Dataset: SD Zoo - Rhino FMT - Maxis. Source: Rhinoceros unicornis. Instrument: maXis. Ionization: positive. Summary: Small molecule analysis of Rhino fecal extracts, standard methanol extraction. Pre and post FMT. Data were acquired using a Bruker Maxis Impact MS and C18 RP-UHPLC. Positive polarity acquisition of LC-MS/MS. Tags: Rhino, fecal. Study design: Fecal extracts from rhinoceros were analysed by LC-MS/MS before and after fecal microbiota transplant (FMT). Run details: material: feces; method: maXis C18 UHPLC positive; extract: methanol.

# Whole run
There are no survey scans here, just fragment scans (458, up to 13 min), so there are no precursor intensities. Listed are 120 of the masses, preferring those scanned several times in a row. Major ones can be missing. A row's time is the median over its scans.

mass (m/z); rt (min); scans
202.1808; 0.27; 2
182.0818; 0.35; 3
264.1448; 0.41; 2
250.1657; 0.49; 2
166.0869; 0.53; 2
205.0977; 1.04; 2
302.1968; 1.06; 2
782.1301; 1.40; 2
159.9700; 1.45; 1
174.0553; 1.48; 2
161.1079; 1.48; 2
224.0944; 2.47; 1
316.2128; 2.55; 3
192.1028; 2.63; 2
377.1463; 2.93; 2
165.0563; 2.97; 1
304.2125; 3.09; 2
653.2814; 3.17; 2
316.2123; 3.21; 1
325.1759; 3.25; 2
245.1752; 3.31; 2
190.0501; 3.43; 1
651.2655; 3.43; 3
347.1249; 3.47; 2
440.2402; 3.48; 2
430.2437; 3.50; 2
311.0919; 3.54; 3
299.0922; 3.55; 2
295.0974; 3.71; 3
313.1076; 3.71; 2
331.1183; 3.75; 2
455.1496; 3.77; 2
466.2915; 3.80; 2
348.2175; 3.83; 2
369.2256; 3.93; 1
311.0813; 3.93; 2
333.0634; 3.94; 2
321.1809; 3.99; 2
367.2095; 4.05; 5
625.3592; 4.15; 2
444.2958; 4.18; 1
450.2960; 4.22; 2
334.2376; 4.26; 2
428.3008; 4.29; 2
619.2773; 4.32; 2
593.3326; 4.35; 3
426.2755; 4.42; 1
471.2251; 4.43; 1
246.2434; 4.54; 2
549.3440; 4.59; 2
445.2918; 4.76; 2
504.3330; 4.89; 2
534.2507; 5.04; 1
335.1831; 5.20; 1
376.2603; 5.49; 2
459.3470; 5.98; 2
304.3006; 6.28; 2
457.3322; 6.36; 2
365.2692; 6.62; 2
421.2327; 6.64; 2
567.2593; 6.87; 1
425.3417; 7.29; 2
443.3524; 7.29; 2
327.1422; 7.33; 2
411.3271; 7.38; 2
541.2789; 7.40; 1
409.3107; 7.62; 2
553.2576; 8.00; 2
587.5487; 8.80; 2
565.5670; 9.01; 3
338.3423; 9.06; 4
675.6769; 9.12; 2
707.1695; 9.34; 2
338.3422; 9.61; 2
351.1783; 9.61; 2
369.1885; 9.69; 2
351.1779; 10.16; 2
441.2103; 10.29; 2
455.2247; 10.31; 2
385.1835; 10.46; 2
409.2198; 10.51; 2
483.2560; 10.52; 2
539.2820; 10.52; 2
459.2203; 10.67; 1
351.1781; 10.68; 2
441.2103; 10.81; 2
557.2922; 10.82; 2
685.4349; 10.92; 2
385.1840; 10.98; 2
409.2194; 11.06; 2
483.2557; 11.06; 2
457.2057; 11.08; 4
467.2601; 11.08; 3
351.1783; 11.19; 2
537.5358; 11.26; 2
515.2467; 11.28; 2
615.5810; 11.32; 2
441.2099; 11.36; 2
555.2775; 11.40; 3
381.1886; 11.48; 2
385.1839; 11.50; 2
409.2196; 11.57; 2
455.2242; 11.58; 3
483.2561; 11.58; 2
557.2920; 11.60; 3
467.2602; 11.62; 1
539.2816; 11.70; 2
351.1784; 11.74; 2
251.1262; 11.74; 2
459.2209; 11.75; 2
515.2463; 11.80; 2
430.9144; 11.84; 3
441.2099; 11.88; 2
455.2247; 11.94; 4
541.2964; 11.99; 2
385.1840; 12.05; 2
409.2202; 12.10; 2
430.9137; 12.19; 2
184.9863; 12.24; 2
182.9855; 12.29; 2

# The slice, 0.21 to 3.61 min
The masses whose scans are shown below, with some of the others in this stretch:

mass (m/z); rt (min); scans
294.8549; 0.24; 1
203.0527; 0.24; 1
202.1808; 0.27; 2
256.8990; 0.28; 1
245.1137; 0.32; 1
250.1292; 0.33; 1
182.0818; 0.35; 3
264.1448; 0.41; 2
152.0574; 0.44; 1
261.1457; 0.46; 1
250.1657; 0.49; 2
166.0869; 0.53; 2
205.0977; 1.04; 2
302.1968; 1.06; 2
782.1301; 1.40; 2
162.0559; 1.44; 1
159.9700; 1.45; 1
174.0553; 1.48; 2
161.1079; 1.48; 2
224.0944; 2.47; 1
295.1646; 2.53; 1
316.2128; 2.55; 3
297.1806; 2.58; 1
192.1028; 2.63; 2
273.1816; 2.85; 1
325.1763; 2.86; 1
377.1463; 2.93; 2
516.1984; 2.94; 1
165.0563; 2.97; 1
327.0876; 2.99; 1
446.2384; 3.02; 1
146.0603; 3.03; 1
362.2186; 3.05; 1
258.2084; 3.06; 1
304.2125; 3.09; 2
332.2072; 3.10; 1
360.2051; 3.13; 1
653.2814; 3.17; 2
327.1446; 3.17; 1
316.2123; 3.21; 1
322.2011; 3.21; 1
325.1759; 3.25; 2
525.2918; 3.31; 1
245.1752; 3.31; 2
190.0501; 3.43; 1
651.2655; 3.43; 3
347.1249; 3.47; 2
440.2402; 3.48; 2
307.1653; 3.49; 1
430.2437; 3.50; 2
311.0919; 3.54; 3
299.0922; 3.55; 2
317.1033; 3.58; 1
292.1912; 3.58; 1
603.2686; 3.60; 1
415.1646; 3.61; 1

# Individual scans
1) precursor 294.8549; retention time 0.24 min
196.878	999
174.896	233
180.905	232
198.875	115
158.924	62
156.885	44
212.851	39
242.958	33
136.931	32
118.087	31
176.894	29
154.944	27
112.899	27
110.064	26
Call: Likely inorganic or metal-containing ion. Estimated probability 0.80.

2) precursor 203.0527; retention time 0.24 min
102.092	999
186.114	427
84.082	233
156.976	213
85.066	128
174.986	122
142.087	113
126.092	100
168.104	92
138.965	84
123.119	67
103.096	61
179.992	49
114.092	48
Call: Likely inorganic or metal-containing ion. A better scan would help confirm this. Estimated probability 0.78.

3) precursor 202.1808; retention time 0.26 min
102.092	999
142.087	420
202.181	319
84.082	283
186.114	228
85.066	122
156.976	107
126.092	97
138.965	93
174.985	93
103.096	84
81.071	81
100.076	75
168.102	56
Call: [M+H]+ of C11H23NO2; best candidate, uncertain: 4-Hydroxy-1-(2-hydroxyethyl)-2,2,6,6-tetramethylpiperidine, CC1(C)CC(O)CC(C)(C)N1CCO. Estimated probability 0.51.
Fragment ions: m/z 81.071 C6H9+; m/z 84.082 C5H10N+; m/z 85.066 C5H9O+; m/z 100.076 C5H10NO+; m/z 102.092 C5H12NO+; m/z 202.181 C11H24NO2+ (precursor)
Possible structures for C11H23NO2 [M+H]+ (probability): 4-Hydroxy-1-(2-hydroxyethyl)-2,2,6,6-tetramethylpiperidine, CC1(C)CC(O)CC(C)(C)N1CCO, p=51%; 1-(2-hydroxyethyl)-2,2,5,5-tetramethylpiperidin-4-ol, CC1(C)CN(CCO)C(C)(C)CC1O, p=3%; not listed, p=46%

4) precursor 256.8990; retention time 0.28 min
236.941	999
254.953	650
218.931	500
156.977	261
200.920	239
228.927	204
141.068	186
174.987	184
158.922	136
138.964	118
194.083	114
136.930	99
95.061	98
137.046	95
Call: Mass differences fit H3PO4 to 158.922.

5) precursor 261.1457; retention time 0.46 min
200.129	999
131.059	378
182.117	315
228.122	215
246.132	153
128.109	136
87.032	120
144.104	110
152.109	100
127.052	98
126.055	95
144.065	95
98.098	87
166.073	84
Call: Ion formula probably C11H21N2O5+. Estimated probability 0.86.
Fragment ions: m/z 98.098 C6H12N+; m/z 126.055 C6H8NO2+; m/z 127.052 C5H7N2O2+; m/z 128.109 C7H14NO+; m/z 144.065 C6H10NO3+; m/z 144.104 C7H14NO2+; m/z 152.109 C9H14NO+; m/z 166.073 C5H12NO5+ loss of C6H9N; m/z 182.117 C10H16NO2+ loss of CH5NO3; m/z 200.129 C10H18NO3+ loss of CH3NO2

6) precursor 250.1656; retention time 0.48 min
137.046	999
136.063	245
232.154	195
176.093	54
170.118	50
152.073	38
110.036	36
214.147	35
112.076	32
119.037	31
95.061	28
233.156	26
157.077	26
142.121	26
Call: Ion formula probably C11H24NO5+. A better scan would help confirm this. Estimated probability 0.66.
Fragment ions: m/z 136.063 C4H10NO4+; m/z 137.046 C4H9O5+; m/z 170.118 C9H16NO2+; m/z 176.093 C7H14NO4+ loss of C4H10O; m/z 232.154 C11H22NO4+ loss of H2O
Possible structures for C11H23NO5 [M+H]+ (probability): 1-butyl-2,6-bis(hydroxymethyl)piperidine-3,4,5-triol, CCCCN1C(CO)C(O)C(O)C(O)C1CO, p=20%; not listed, p=80%

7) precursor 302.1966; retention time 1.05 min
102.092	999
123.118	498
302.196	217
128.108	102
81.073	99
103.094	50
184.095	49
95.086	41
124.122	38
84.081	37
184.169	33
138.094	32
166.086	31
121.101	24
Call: [M+H]+ of C15H27NO5; best candidate, uncertain: CC1(C)CC(OC(=O)CCC(=O)O)CC(C)(C)N1CCO. Estimated probability 0.65.
Fragment ions: m/z 95.086 C7H11+; m/z 102.092 C5H12NO+; m/z 123.118 C9H15+; m/z 128.108 C7H14NO+; m/z 302.196 C15H28NO5+ (precursor)
Possible structures for C15H27NO5 [M+H]+ (probability): CC1(C)CC(OC(=O)CCC(=O)O)CC(C)(C)N1CCO, p=65%; CC1(C)CC(O)CC(C)(C)N1CCOC(=O)CCC(=O)O, p=5%; CCON1C(C)(C)CC(OC(=O)CCC(=O)O)CC1(C)C, p=4%; CC(O)N1C(C)(C)CC(OC(=O)CCC(=O)O)CC1(C)C, p=3%; not listed, p=23%

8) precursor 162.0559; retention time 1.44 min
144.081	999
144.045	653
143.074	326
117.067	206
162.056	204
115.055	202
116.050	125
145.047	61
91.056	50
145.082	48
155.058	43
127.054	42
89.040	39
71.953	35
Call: C9H8NO2+; most likely C9H7NO2 as [M+H]+. No structure assigned. Some main peaks are unassigned, so the spectrum may be mixed.

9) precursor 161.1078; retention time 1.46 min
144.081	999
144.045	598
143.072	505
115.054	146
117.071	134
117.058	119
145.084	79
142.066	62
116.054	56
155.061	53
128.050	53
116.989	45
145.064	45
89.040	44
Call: [M+H]+ of C10H12N2, probably Tryptamine, NCCc1c[nH]c2ccccc12. Estimated probability 0.80. Class: Indoles and derivatives.
Fragment ions: m/z 89.040 C7H5+ loss of C3H8N2; m/z 115.054 C9H7+ loss of CH6N2; m/z 117.071 C9H9+ loss of CH4N2; m/z 144.081 C10H10N+ loss of NH3
Possible structures for C10H12N2 [M+H]+ (probability): Tryptamine, NCCc1c[nH]c2ccccc12, p=80%; not listed, p=20%

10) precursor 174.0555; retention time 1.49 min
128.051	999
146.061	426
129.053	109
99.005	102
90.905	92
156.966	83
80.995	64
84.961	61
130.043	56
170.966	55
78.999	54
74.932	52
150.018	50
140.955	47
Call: Composition C10H8NO2+; not identified further. Estimated probability 0.96. Class: Indoles and derivatives. A better scan would help confirm this.
Fragment ions: m/z 128.051 C9H6N+ loss of CH2O2; m/z 146.061 C9H8NO+ loss of CO

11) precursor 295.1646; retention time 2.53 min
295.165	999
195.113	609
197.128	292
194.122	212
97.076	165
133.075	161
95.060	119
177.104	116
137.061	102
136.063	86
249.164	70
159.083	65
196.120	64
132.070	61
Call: Composition C15H23N2O4+; not identified further. A better scan would help confirm this. Estimated probability 0.94.
Fragment ions: m/z 95.060 C5H7N2+; m/z 97.076 C5H9N2+; m/z 137.061 C8H9O2+; m/z 159.083 C11H11O+; m/z 177.104 C10H13N2O+; m/z 195.113 C10H15N2O2+; m/z 295.165 C15H23N2O4+ (precursor)

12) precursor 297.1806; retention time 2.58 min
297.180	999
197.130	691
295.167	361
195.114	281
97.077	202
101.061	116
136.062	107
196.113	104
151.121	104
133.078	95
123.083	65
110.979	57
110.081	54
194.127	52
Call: Ion formula probably C15H25N2O4+. Estimated probability 0.80.
Fragment ions: m/z 97.077 C5H9N2+; m/z 101.061 C5H9O2+; m/z 123.083 C8H11O+; m/z 133.078 C8H9N2+; m/z 136.062 C4H10NO4+; m/z 195.114 C10H15N2O2+; m/z 196.113 C14H14N+; m/z 197.130 C10H17N2O2+; m/z 297.180 C15H25N2O4+ (precursor)

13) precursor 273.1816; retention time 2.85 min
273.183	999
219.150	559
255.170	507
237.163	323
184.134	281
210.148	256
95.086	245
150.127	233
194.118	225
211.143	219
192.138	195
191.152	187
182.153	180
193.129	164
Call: C13H25N2O4+; most likely C13H24N2O4 as [M+H]+. No structure assigned. A better scan would help confirm this. Estimated probability 0.78.
Fragment ions: m/z 95.086 C7H11+; m/z 150.127 C10H16N+; m/z 182.153 C11H20NO+ loss of C2H5NO3; m/z 184.134 C10H18NO2+ loss of C3H7NO2; m/z 192.138 C12H18NO+; m/z 194.118 C11H16NO2+; m/z 219.150 C13H19N2O+ loss of 3 H2O; m/z 237.163 C13H21N2O2+ loss of 2 H2O; m/z 255.170 C13H23N2O3+ loss of H2O; m/z 273.183 C13H25N2O4+ (precursor)

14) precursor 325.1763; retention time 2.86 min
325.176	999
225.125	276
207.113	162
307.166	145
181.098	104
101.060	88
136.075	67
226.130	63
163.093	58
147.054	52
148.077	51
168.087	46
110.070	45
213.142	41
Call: Candidate ion formulas, none certain: C16H25N2O5+, score 0.73. If right, neutral C16H24N2O5, [M+H]+. Under C16H25N2O5+: fragments: 307.166 C16H23N2O4+, 225.125 C11H17N2O3+, 213.142 C14H17N2+, 207.113 C11H15N2O2+, 181.098 C9H13N2O2+, 168.087 C5H14NO5+, 148.077 C9H10NO+, 136.075 C8H10NO+, 101.060 C5H9O2+. Mass differences fit H2O to 307.166.

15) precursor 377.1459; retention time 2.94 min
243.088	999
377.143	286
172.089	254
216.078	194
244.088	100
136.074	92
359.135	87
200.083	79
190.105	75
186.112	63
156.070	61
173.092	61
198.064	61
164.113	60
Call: [M+H]+ of C17H20N4O6, probably Riboflavin, Cc1cc2nc3c(=O)[nH]c(=O)nc-3n(CC(O)C(O)C(O)CO)c2cc1C. Estimated probability 0.89. Class: Pteridines and derivatives.
Fragment ions: m/z 136.074 C3H10N3O3+; m/z 172.089 C10H10N3+; m/z 200.083 C11H10N3O+; m/z 216.078 C11H10N3O2+; m/z 244.088 C16H10N3+; m/z 359.135 C17H19N4O5+ loss of H2O
Possible structures for C17H20N4O6 [M+H]+ (probability): Riboflavin, Cc1cc2nc3c(=O)[nH]c(=O)nc-3n(CC(O)C(O)C(O)CO)c2cc1C, p=89%; not listed, p=11%

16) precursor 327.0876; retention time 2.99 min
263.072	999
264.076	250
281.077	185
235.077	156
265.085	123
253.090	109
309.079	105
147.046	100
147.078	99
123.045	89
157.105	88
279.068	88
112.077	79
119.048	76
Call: Ion formula probably C18H15O6+. Estimated probability 0.86.
Fragment ions: m/z 147.046 C9H7O2+; m/z 235.077 C16H11O2+ loss of C2H4O4; m/z 253.090 C16H13O3+ loss of C2H2O3; m/z 263.072 C17H11O3+ loss of CH2O2 + H2O; m/z 265.085 C17H13O3+ loss of CH2O3; m/z 279.068 C17H11O4+ loss of CH4O2; m/z 309.079 C18H13O5+ loss of H2O

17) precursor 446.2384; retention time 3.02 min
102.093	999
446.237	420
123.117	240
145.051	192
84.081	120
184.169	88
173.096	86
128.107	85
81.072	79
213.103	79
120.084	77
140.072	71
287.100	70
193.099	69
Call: Ion formula probably C21H36NO9+. Estimated probability 0.52.
Fragment ions: m/z 81.072 C6H9+; m/z 84.081 C5H10N+; m/z 102.093 C5H12NO+; m/z 123.117 C9H15+; m/z 128.107 C7H14NO+; m/z 140.072 C7H10NO2+; m/z 145.051 C6H9O4+; m/z 173.096 C12H13O+; m/z 184.169 C11H22NO+; m/z 446.237 C21H36NO9+ (precursor)
Possible structures for C21H35NO9 [M+H]+ (probability): CC1(C)CC(OC(=O)CCC(=O)OCCOC(=O)CCC(=O)O)CC(C)(C)N1CCO (in silico), p=21%; not listed, p=79%

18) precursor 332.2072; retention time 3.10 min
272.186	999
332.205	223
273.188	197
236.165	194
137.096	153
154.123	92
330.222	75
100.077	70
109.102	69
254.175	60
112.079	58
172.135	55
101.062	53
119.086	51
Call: C16H30NO6+; most likely C16H29NO6 as [M+H]+. No structure assigned. Estimated probability 0.75.
Fragment ions: m/z 100.077 C5H10NO+; m/z 101.062 C5H9O2+; m/z 109.102 C8H13+; m/z 119.086 C9H11+; m/z 137.096 C9H13O+; m/z 154.123 C9H16NO+; m/z 172.135 C9H18NO2+; m/z 236.165 C14H22NO2+; m/z 254.175 C14H24NO3+ loss of C2H6O3; m/z 272.186 C14H26NO4+ loss of C2H4O2; m/z 332.205 C16H30NO6+ (precursor)

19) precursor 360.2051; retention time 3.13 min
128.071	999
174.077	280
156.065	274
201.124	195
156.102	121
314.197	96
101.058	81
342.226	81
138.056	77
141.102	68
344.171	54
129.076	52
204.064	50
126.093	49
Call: C17H30NO7+; most likely C17H29NO7 as [M+H]+. No structure assigned. Estimated probability 0.85.
Fragment ions: m/z 126.093 C7H12NO+; m/z 128.071 C6H10NO2+; m/z 138.056 C7H8NO2+; m/z 156.065 C7H10NO3+; m/z 156.102 C8H14NO2+; m/z 174.077 C7H12NO4+; m/z 314.197 C16H28NO5+ loss of CH2O2; m/z 344.171 C16H26NO7+ loss of CH4

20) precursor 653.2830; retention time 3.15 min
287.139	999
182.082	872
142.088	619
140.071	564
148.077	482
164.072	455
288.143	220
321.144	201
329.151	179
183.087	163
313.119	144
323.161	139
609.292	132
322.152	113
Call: Ion formula probably C33H41N4O10+. Estimated probability 0.52.
Fragment ions: m/z 140.071 C7H10NO2+; m/z 142.088 C7H12NO2+; m/z 148.077 C9H10NO+; m/z 164.072 C9H10NO2+; m/z 182.082 C9H12NO3+; m/z 322.152 C13H24NO8+; m/z 329.151 C18H21N2O4+; m/z 609.292 C32H41N4O8+ loss of CO2

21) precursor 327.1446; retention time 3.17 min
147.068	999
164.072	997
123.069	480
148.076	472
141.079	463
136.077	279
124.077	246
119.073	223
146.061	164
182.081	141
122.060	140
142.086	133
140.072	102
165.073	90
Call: Not annotated.

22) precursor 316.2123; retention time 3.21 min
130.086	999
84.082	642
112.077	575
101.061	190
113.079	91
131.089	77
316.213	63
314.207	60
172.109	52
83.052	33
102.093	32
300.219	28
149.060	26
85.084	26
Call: C16H30NO5+; most likely C16H29NO5 as [M+H]+. No structure assigned. Estimated probability 0.70.
Fragment ions: m/z 84.082 C5H10N+; m/z 101.061 C5H9O2+; m/z 112.077 C6H10NO+; m/z 130.086 C6H12NO2+; m/z 316.213 C16H30NO5+ (precursor)

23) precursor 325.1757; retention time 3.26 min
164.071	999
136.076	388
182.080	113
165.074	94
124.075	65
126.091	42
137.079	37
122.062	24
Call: Ion formula probably C16H25N2O5+. A better scan would help confirm this. Estimated probability 0.86.
Fragment ions: m/z 124.075 C7H10NO+; m/z 126.091 C7H12NO+; m/z 136.076 C8H10NO+; m/z 164.071 C9H10NO2+; m/z 182.080 C9H12NO3+

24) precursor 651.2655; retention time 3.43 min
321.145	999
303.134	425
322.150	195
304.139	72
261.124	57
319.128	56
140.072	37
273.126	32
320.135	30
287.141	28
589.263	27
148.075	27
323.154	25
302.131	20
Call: Ion formula probably C33H39N4O10+. Estimated probability 0.64.
Fragment ions: m/z 261.124 C14H17N2O3+

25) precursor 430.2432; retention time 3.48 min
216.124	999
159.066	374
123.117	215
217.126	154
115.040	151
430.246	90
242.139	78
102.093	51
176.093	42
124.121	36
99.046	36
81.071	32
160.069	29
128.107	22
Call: [M+H]+ of C21H35NO8, probably COC(=O)CCC(=O)OCCN1C(C)(C)CC(OC(=O)CCC(=O)OC)CC1(C)C. Estimated probability 0.78. Class: Carboxylic acids and derivatives.
Fragment ions: m/z 102.093 C5H12NO+; m/z 115.040 C5H7O3+ (piece *C(=O)CCC(=O)OC); m/z 123.117 C9H15+; m/z 159.066 C7H11O4+ (piece *CCOC(=O)CCC(=O)OC); m/z 176.093 C7H14NO4+; m/z 216.124 C10H18NO4+; m/z 242.139 C12H20NO4+; m/z 430.246 C21H36NO8+ (precursor)
Possible structures for C21H35NO8 [M+H]+ (probability): COC(=O)CCC(=O)OCCN1C(C)(C)CC(OC(=O)CCC(=O)OC)CC1(C)C, p=78%; not listed, p=22%

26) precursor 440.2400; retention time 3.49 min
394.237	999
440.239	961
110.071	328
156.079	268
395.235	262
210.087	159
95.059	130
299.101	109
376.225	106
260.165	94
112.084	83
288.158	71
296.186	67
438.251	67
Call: C21H34N3O7+; most likely C21H33N3O7 as [M+H]+. No structure assigned. Estimated probability 0.79.
Fragment ions: m/z 95.059 C5H7N2+; m/z 110.071 C5H8N3+; m/z 156.079 C6H10N3O2+; m/z 260.165 C16H22NO2+; m/z 288.158 C12H22N3O5+; m/z 376.225 C20H30N3O4+ loss of CH2O2 + H2O; m/z 394.237 C20H32N3O5+ loss of CH2O2; m/z 440.239 C21H34N3O7+ (precursor)

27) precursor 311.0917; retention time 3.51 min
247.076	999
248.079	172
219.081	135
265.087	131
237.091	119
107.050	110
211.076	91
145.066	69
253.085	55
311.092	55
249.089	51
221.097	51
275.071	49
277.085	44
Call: C18H15O5+; most likely C18H14O5 as [M+H]+. No structure assigned. Estimated probability 0.88.
Fragment ions: m/z 107.050 C7H7O+; m/z 145.066 C10H9O+; m/z 211.076 C14H11O2+; m/z 219.081 C16H11O+ loss of C2H4O4; m/z 221.097 C16H13O+ loss of C2H2O4; m/z 237.091 C16H13O2+ loss of C2H2O3; m/z 247.076 C17H11O2+ loss of CH2O2 + H2O; m/z 265.087 C17H13O3+ loss of CH2O2; m/z 275.071 C18H11O3+ loss of 2 H2O; m/z 311.092 C18H15O5+ (precursor)

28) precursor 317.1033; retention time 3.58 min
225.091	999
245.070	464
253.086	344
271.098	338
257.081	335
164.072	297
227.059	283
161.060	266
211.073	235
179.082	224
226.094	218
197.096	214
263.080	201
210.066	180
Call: C17H17O6+; most likely C17H16O6 as [M+H]+. No structure assigned. Estimated probability 0.89.
Fragment ions: m/z 161.060 C10H9O2+; m/z 197.096 C14H13O+; m/z 225.091 C15H13O2+ loss of C2H4O4; m/z 227.059 C10H11O6+ loss of C7H6; m/z 253.086 C16H13O3+ loss of CH2O2 + H2O; m/z 257.081 C15H13O4+ loss of C2H4O2; m/z 271.098 C16H15O4+ loss of CH2O2
Possible structures for C17H16O6 [M+H]+ (probability): O=C(O)Cc1cc(Cc2ccc(O)c(CC(=O)O)c2)ccc1O, p=8%; O=C(O)CCc1ccc(O)c(-c2cc(CC(=O)O)ccc2O)c1 (in silico), p=3%; not listed, p=89%

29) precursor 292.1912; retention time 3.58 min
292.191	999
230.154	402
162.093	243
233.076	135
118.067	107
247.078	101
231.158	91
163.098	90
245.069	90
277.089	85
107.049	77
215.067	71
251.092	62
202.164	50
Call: Ion formula probably C17H26NO3+.

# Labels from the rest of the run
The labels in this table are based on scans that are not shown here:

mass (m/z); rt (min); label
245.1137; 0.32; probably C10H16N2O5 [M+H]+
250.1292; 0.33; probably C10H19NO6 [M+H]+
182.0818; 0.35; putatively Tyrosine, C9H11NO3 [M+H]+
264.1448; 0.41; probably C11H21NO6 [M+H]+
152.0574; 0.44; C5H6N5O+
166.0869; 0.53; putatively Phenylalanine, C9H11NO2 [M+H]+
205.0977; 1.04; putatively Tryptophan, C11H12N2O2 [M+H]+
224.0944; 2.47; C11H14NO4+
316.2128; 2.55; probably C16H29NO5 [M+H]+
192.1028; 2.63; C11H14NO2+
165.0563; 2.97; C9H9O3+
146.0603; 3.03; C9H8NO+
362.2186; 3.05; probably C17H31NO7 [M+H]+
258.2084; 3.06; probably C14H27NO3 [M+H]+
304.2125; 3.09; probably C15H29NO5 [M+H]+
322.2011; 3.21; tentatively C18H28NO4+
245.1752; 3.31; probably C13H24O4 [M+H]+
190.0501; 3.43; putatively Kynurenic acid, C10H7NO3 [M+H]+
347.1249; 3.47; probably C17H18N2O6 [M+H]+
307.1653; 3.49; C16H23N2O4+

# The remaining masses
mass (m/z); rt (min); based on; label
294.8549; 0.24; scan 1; probably an inorganic or metal-containing ion
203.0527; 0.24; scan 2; probably an inorganic or metal-containing ion
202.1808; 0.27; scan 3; tentatively 4-Hydroxy-1-(2-hydroxyethyl)-2,2,6,6-tetramethylpiperidine, C11H23NO2 [M+H]+, usually a lab contaminant
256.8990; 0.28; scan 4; not assigned
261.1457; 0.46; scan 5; tentatively C11H21N2O5+
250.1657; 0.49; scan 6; tentatively C11H24NO5+
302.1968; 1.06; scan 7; tentatively CC1(C)CC(OC(=O)CCC(=O)O)CC(C)(C)N1CCO, C15H27NO5 [M+H]+, usually a lab contaminant
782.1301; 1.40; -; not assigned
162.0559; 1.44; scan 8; probably C9H7NO2 [M+H]+ (the spectrum may be mixed)
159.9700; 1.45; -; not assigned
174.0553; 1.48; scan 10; probably C10H8NO2+
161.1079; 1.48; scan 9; likely Tryptamine, C10H12N2 [M+H]+
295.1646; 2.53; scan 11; probably C15H23N2O4+
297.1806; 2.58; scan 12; tentatively C15H25N2O4+
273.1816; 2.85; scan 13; probably C13H24N2O4 [M+H]+
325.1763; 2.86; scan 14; not assigned
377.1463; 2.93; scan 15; likely Riboflavin, C17H20N4O6 [M+H]+
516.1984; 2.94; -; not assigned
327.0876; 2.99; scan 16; tentatively C18H15O6+
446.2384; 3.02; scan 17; tentatively C21H36NO9+
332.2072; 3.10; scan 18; probably C16H29NO6 [M+H]+
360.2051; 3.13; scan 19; probably C17H29NO7 [M+H]+
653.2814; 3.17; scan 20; tentatively C33H41N4O10+
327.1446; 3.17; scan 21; not assigned
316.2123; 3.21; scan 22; probably C16H29NO5 [M+H]+
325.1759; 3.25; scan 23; tentatively C16H25N2O5+
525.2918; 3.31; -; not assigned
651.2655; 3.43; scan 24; tentatively C33H39N4O10+
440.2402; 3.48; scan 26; probably C21H33N3O7 [M+H]+
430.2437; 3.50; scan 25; likely COC(=O)CCC(=O)OCCN1C(C)(C)CC(OC(=O)CCC(=O)OC)CC1(C)C, C21H35NO8 [M+H]+, usually a lab contaminant
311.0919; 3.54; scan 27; probably C18H14O5 [M+H]+
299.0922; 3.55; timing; probably [M+H-H2O]+ of the molecule that gives 317.1033 (C17H16O6)
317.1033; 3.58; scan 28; probably C17H16O6 [M+H]+
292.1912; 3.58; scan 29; tentatively C17H26NO3+
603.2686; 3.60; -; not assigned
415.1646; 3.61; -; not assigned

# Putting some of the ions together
- At 3.58 min, 2 masses probably come from one molecule, C17H16O6: 317.1033 [M+H]+ and 299.0922 [M+H-H2O]+.